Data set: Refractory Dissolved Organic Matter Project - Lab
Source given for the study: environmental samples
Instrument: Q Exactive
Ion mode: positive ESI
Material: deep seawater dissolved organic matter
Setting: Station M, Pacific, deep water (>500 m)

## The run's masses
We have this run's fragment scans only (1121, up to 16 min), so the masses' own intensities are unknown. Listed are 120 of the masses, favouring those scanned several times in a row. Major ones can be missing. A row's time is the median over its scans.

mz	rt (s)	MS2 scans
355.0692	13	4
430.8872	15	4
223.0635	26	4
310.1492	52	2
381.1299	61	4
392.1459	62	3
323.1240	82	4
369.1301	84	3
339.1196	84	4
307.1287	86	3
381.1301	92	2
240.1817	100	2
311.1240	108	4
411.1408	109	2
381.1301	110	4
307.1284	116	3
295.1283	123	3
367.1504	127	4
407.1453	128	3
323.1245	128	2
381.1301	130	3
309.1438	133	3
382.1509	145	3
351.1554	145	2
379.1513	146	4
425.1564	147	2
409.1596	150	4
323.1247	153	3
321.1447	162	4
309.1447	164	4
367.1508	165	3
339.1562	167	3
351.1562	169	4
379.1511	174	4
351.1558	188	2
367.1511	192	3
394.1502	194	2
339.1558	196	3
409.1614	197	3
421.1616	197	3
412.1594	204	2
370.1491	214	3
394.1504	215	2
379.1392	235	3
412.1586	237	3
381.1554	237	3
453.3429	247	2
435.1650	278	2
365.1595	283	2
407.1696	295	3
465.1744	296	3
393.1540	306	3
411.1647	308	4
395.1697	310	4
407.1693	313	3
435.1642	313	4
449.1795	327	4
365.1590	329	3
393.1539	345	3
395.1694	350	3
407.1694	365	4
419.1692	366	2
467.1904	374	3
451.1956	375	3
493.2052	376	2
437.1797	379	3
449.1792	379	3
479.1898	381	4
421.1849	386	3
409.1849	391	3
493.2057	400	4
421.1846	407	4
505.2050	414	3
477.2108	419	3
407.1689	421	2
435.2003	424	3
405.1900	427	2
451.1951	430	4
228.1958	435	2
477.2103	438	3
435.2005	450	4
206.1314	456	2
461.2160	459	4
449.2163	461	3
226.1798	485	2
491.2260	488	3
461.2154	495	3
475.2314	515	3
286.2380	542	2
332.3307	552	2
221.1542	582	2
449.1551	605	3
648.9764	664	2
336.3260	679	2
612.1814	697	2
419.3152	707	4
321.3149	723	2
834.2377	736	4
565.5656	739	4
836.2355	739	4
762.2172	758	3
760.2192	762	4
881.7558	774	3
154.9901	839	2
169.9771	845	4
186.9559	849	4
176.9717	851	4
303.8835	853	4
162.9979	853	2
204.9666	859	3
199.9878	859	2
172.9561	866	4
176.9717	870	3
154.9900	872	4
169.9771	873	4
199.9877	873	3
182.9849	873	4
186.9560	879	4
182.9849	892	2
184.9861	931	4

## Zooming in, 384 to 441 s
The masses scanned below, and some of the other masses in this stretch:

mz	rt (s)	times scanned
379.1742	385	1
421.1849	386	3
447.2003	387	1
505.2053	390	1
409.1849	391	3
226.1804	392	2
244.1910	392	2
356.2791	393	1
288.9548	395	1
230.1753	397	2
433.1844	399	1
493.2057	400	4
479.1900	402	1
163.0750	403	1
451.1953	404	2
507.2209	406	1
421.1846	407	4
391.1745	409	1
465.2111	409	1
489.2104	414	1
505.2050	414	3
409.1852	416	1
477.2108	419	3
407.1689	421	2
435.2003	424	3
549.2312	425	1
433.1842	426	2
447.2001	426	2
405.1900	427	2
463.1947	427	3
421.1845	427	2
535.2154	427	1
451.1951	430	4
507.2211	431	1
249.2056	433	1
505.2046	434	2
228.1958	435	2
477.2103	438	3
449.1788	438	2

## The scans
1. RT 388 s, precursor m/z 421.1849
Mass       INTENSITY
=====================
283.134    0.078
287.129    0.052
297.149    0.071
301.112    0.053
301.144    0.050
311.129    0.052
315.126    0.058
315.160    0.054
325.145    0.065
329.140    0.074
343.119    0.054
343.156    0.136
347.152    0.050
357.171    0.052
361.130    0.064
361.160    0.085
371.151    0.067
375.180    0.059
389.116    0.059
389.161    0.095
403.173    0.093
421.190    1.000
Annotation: Neutral losses: H2O to 403.173. Formula: undetermined. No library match.

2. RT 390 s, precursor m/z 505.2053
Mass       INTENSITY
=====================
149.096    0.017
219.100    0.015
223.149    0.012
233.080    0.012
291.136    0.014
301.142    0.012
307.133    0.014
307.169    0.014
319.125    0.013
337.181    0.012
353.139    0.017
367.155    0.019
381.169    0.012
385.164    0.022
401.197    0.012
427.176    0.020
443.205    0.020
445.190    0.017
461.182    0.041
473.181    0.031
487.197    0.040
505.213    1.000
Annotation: By mass alone: 149.096 C10H13O+. Formula candidates: C27H29N4O6+ 0.14. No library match.

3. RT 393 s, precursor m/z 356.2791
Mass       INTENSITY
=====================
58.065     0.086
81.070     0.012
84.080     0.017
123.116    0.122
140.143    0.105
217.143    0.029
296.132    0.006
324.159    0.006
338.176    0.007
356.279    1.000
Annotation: Ion formula C20H38NO4+; adduct and structure open. Confidence 1.00. Likely class: Fatty Acyls.
Peak formulas, by exact mass: m/z 58.065 C3H8N+; m/z 81.070 C6H9+; m/z 84.080 C5H10N+; m/z 123.116 C9H15+; m/z 140.143 C9H18N+; m/z 217.143 C11H21O4+; m/z 356.279 precursor

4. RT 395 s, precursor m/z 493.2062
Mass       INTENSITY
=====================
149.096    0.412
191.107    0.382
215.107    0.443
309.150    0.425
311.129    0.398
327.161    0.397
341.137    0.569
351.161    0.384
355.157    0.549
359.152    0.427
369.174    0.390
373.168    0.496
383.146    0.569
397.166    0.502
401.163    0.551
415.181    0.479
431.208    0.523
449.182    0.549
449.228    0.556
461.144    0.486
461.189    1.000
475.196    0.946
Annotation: Best ion formula, uncertain: C25H33O10+. A better scan would help confirm this.

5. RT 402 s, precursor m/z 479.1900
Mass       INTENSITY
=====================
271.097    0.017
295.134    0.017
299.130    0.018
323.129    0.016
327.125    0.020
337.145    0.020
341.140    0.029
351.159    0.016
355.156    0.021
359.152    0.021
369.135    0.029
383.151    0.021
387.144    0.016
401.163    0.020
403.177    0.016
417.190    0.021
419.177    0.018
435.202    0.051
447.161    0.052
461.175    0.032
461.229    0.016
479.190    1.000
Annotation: Best ion formula, uncertain: C24H31O10+. A better scan would help confirm this.

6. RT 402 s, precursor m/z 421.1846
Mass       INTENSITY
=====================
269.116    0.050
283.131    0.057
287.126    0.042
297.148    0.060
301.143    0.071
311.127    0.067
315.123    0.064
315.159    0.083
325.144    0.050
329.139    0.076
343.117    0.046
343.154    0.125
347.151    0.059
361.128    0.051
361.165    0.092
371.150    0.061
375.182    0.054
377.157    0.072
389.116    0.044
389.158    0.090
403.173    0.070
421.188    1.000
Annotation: Neutral losses: H2O to 403.173, CH4O to 389.158. Formula: undetermined. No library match.

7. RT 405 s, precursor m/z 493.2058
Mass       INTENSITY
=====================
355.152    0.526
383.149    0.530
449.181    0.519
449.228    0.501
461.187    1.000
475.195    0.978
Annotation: Best ion formula, uncertain: C25H33O10+. A better scan would help confirm this. Confidence 0.83.
Peak formulas, by exact mass: m/z 355.152 C21H23O5+; m/z 383.149 C22H23O6+; m/z 449.181 C23H29O9+; m/z 475.195 C25H31O9+

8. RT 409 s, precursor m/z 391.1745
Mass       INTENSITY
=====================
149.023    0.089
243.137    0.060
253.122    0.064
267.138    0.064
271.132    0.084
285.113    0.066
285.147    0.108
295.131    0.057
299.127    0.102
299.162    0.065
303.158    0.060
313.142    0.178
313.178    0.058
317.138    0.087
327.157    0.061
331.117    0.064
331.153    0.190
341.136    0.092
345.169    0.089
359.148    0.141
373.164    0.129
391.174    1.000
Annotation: Ion formula C21H27O7+; adduct and structure open. Confidence 0.97.
Peak formulas, by exact mass: m/z 149.023 C8H5O3+; m/z 243.137 C16H19O2+; m/z 253.122 C17H17O2+; m/z 267.138 C18H19O2+; m/z 271.132 C17H19O3+; m/z 285.147 C18H21O3+; m/z 295.131 C19H19O3+; m/z 299.127 C18H19O4+; m/z 299.162 C19H23O3+; m/z 303.158 C18H23O4+; m/z 313.142 C19H21O4+; m/z 313.178 C20H25O3+; m/z 317.138 C18H21O5+; m/z 327.157 C20H23O4+; m/z 331.117 C18H19O6+; m/z 331.153 C19H23O5+; m/z 341.136 C20H21O5+; m/z 345.169 C20H25O5+; m/z 359.148 C20H23O6+; m/z 373.164 C21H25O6+; m/z 391.174 precursor

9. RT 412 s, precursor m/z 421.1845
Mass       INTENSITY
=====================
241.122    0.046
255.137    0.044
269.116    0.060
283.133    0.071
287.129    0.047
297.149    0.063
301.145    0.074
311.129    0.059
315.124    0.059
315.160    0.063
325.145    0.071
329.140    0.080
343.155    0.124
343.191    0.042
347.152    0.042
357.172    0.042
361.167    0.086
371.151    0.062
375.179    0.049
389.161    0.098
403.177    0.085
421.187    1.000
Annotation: Neutral losses: CH2O2 to 375.179. Formula: undetermined. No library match.

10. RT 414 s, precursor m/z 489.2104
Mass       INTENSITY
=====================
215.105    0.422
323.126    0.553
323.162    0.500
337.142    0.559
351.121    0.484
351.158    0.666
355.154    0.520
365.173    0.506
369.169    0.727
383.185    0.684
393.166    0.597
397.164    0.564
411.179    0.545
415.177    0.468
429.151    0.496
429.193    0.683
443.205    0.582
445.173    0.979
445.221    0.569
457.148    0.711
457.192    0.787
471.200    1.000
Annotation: Ion formula C26H33O9+; adduct and structure open. Confidence 0.98.
Peak formulas, by exact mass: m/z 215.105 C14H15O2+; m/z 323.126 C20H19O4+; m/z 323.162 C21H23O3+; m/z 337.142 C21H21O4+; m/z 351.158 C22H23O4+; m/z 355.154 C21H23O5+; m/z 365.173 C23H25O4+; m/z 369.169 C22H25O5+; m/z 383.185 C23H27O5+; m/z 397.164 C23H25O6+; m/z 411.179 C24H27O6+; m/z 429.151 C23H25O8+; m/z 443.205 C25H31O7+; m/z 445.221 C25H33O7+; m/z 471.200 C26H31O8+

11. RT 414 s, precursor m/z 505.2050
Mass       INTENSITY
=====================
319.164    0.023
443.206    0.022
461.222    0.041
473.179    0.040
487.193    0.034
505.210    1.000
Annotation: Best ion formula, uncertain: C26H33O10+. A better scan would help confirm this. Confidence 0.82.
Peak formulas, by exact mass: m/z 443.206 C25H31O7+; m/z 473.179 C25H29O9+; m/z 487.193 C26H31O9+; m/z 505.210 precursor

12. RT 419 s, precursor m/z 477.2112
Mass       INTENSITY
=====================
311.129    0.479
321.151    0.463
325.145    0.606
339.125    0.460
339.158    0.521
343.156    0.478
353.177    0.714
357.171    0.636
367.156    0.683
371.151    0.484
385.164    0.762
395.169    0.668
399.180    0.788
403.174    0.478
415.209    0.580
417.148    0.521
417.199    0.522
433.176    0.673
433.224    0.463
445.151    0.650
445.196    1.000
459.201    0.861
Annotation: Ion formula C25H33O9+; adduct and structure open. A better scan would help confirm this.

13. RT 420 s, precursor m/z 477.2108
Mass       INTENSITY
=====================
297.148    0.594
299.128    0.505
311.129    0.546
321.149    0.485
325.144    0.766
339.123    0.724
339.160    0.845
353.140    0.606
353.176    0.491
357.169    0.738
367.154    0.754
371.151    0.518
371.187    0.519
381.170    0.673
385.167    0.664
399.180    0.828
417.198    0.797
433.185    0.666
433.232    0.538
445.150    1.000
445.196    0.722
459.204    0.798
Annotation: Ion formula C25H33O9+; adduct and structure open. A better scan would help confirm this.

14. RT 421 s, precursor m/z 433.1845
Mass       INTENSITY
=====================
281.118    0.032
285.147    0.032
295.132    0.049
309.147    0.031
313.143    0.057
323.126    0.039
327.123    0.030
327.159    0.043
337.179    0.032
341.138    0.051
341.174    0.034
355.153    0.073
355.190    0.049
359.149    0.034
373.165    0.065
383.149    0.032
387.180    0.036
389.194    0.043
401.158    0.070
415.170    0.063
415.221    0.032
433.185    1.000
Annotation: Ion C23H29O8+, likely [M+H]+ of C23H28O8; structure open. Confidence 0.73.
Peak formulas, by exact mass: m/z 285.147 C18H21O3+; m/z 295.132 C19H19O3+; m/z 309.147 C20H21O3+; m/z 313.143 C19H21O4+; m/z 323.126 C20H19O4+; m/z 337.179 C22H25O3+; m/z 341.138 C20H21O5+; m/z 341.174 C21H25O4+; m/z 355.153 C21H23O5+; m/z 355.190 C22H27O4+; m/z 383.149 C22H23O6+; m/z 389.194 C22H29O6+; m/z 401.158 C22H25O7+; m/z 433.185 precursor

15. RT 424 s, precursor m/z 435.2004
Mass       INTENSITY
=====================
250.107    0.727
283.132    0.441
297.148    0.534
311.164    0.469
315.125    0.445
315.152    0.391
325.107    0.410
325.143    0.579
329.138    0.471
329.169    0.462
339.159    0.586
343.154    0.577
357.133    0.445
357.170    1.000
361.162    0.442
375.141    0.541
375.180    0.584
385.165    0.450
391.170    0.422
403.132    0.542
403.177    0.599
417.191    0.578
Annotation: Formula: undetermined. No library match.

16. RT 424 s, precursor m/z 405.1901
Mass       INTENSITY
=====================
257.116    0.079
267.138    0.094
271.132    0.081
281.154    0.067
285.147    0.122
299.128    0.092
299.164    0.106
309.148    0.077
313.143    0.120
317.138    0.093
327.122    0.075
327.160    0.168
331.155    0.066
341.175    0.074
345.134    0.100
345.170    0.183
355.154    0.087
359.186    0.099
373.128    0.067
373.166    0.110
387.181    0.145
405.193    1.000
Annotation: Neutral losses: CH2O2 + H2O to 341.175. Formula candidates: C23H25N4O3+ 0.14. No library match.

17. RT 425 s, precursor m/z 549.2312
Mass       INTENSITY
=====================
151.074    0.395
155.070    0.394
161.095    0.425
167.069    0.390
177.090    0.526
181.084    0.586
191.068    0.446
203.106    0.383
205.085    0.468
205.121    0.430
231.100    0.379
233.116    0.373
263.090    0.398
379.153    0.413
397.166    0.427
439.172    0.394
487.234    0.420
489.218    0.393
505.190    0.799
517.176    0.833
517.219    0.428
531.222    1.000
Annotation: Best ion formula, uncertain: C28H37O11+. Confidence 0.81.
Peak formulas, by exact mass: m/z 151.074 C9H11O2+; m/z 155.070 C8H11O3+; m/z 161.095 C11H13O+; m/z 167.069 C9H11O3+; m/z 177.090 C11H13O2+; m/z 181.084 C10H13O3+; m/z 203.106 C13H15O2+; m/z 205.085 C12H13O3+; m/z 205.121 C13H17O2+; m/z 231.100 C14H15O3+; m/z 233.116 C14H17O3+; m/z 263.090 C14H15O5+; m/z 439.172 C25H27O7+; m/z 531.222 C28H35O10+

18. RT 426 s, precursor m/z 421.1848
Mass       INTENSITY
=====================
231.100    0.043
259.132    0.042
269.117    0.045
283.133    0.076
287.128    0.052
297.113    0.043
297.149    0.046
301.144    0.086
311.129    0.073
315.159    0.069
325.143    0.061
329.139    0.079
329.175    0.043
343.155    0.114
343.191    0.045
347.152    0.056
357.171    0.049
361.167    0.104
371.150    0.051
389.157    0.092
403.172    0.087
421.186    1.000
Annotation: Ion formula C22H29O8+; adduct and structure open. A better scan would help confirm this.

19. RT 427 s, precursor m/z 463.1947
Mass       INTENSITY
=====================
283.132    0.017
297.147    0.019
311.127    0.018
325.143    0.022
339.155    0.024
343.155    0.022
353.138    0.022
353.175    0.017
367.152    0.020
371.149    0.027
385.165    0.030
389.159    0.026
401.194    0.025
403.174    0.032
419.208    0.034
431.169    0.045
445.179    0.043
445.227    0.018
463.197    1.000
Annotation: [M+H]+ of C24H30O9; a weak lead is COC(=O)C1CC(OC(C)=O)C(=O)C2C1(C)CCC1C(=O)OC(C(O)c3ccco3)CC12C or something close to it. Confidence 0.50.
Structure candidates for C24H30O9 [M+H]+, most likely first: COC(=O)C1CC(OC(C)=O)C(=O)C2C1(C)CCC1C(=O)OC(C(O)c3ccco3)CC12C (34%); COC(=O)C1CC(OC(C)=O)C(=O)C2C1(C)CCC1C(=O)OC(c3ccoc3CO)CC12C (5%); other (61%)
Peak formulas, by exact mass: m/z 283.132 C18H19O3+; m/z 297.147 C19H21O3+; m/z 311.127 C19H19O4+; m/z 325.143 C20H21O4+; m/z 353.138 C21H21O5+; m/z 367.152 C22H23O5+; m/z 389.159 C21H25O7+; m/z 401.194 C23H29O6+; m/z 403.174 C22H27O7+; m/z 431.169 C23H27O8+; m/z 463.197 precursor

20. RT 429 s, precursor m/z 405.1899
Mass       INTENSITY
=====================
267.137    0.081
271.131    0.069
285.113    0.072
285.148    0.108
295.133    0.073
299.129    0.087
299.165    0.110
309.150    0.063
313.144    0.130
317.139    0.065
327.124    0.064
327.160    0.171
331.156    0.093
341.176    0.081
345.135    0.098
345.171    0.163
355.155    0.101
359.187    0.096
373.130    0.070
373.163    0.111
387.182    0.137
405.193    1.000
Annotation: Neutral losses: CH4O to 373.163. Formula: undetermined. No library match.

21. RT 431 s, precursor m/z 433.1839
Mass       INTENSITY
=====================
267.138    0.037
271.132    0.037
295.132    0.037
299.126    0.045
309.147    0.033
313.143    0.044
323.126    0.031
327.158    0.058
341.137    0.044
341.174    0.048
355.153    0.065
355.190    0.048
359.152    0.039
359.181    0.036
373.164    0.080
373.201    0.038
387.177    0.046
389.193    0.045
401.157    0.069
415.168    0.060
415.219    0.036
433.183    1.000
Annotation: Ion C23H29O8+, likely [M+H]+ of C23H28O8; structure open. Confidence 0.73.
Peak formulas, by exact mass: m/z 271.132 C17H19O3+; m/z 295.132 C19H19O3+; m/z 299.126 C18H19O4+; m/z 309.147 C20H21O3+; m/z 313.143 C19H21O4+; m/z 323.126 C20H19O4+; m/z 327.158 C20H23O4+; m/z 341.137 C20H21O5+; m/z 341.174 C21H25O4+; m/z 355.153 C21H23O5+; m/z 355.190 C22H27O4+; m/z 373.164 C21H25O6+; m/z 387.177 C22H27O6+; m/z 389.193 C22H29O6+; m/z 401.157 C22H25O7+; m/z 433.183 precursor

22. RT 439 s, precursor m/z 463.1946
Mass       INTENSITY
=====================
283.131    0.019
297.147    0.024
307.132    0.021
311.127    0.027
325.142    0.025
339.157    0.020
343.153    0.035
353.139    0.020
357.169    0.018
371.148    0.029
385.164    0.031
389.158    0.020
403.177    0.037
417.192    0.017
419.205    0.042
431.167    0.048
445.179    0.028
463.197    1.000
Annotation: Tentatively COC(=O)C1CC(OC(C)=O)C(=O)C2C1(C)CCC1C(=O)OC(C(O)c3ccco3)CC12C (C24H30O9, [M+H]+). Confidence 0.70.
Structure candidates for C24H30O9 [M+H]+, most likely first: COC(=O)C1CC(OC(C)=O)C(=O)C2C1(C)CCC1C(=O)OC(C(O)c3ccco3)CC12C (70%); other (30%)
Peak formulas, by exact mass: m/z 283.131 C18H19O3+; m/z 297.147 C19H21O3+; m/z 311.127 C19H19O4+; m/z 325.142 C20H21O4+; m/z 339.157 C21H23O4+; m/z 343.153 C20H23O5+; m/z 357.169 C21H25O5+; m/z 371.148 C21H23O6+; m/z 385.164 C22H25O6+; m/z 389.158 C21H25O7+; m/z 419.205 C23H31O7+; m/z 431.167 C23H27O8+; m/z 463.197 precursor

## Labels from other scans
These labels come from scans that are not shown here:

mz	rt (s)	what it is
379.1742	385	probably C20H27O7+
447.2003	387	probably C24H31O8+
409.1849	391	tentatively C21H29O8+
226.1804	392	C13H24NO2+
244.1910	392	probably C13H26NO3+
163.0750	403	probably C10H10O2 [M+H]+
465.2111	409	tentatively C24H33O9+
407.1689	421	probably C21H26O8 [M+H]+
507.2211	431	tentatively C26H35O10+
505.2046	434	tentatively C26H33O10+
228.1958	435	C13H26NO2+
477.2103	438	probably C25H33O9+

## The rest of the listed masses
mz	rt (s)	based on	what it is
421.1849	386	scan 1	unknown
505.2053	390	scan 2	unknown
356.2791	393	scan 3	C20H38NO4+
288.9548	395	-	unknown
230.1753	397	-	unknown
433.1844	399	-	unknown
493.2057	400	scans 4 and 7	tentatively C25H33O10+
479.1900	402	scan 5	tentatively C24H31O10+
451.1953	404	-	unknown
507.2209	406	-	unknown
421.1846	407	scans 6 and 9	unknown
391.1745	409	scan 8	C21H27O7+
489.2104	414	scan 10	C26H33O9+
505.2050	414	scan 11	tentatively C26H33O10+
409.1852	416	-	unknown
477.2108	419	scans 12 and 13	probably C25H33O9+
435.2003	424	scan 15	unknown
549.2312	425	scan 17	tentatively C28H37O11+
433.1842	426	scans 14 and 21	probably C23H28O8 [M+H]+
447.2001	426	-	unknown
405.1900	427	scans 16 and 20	unknown
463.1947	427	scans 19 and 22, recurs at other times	tentatively COC(=O)C1CC(OC(C)=O)C(=O)C2C1(C)CCC1C(=O)OC(C(O)c3ccco3)CC12C or an isomer, C24H30O9 [M+H]+ (perhaps background, or a peak's tail)
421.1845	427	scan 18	probably C22H29O8+
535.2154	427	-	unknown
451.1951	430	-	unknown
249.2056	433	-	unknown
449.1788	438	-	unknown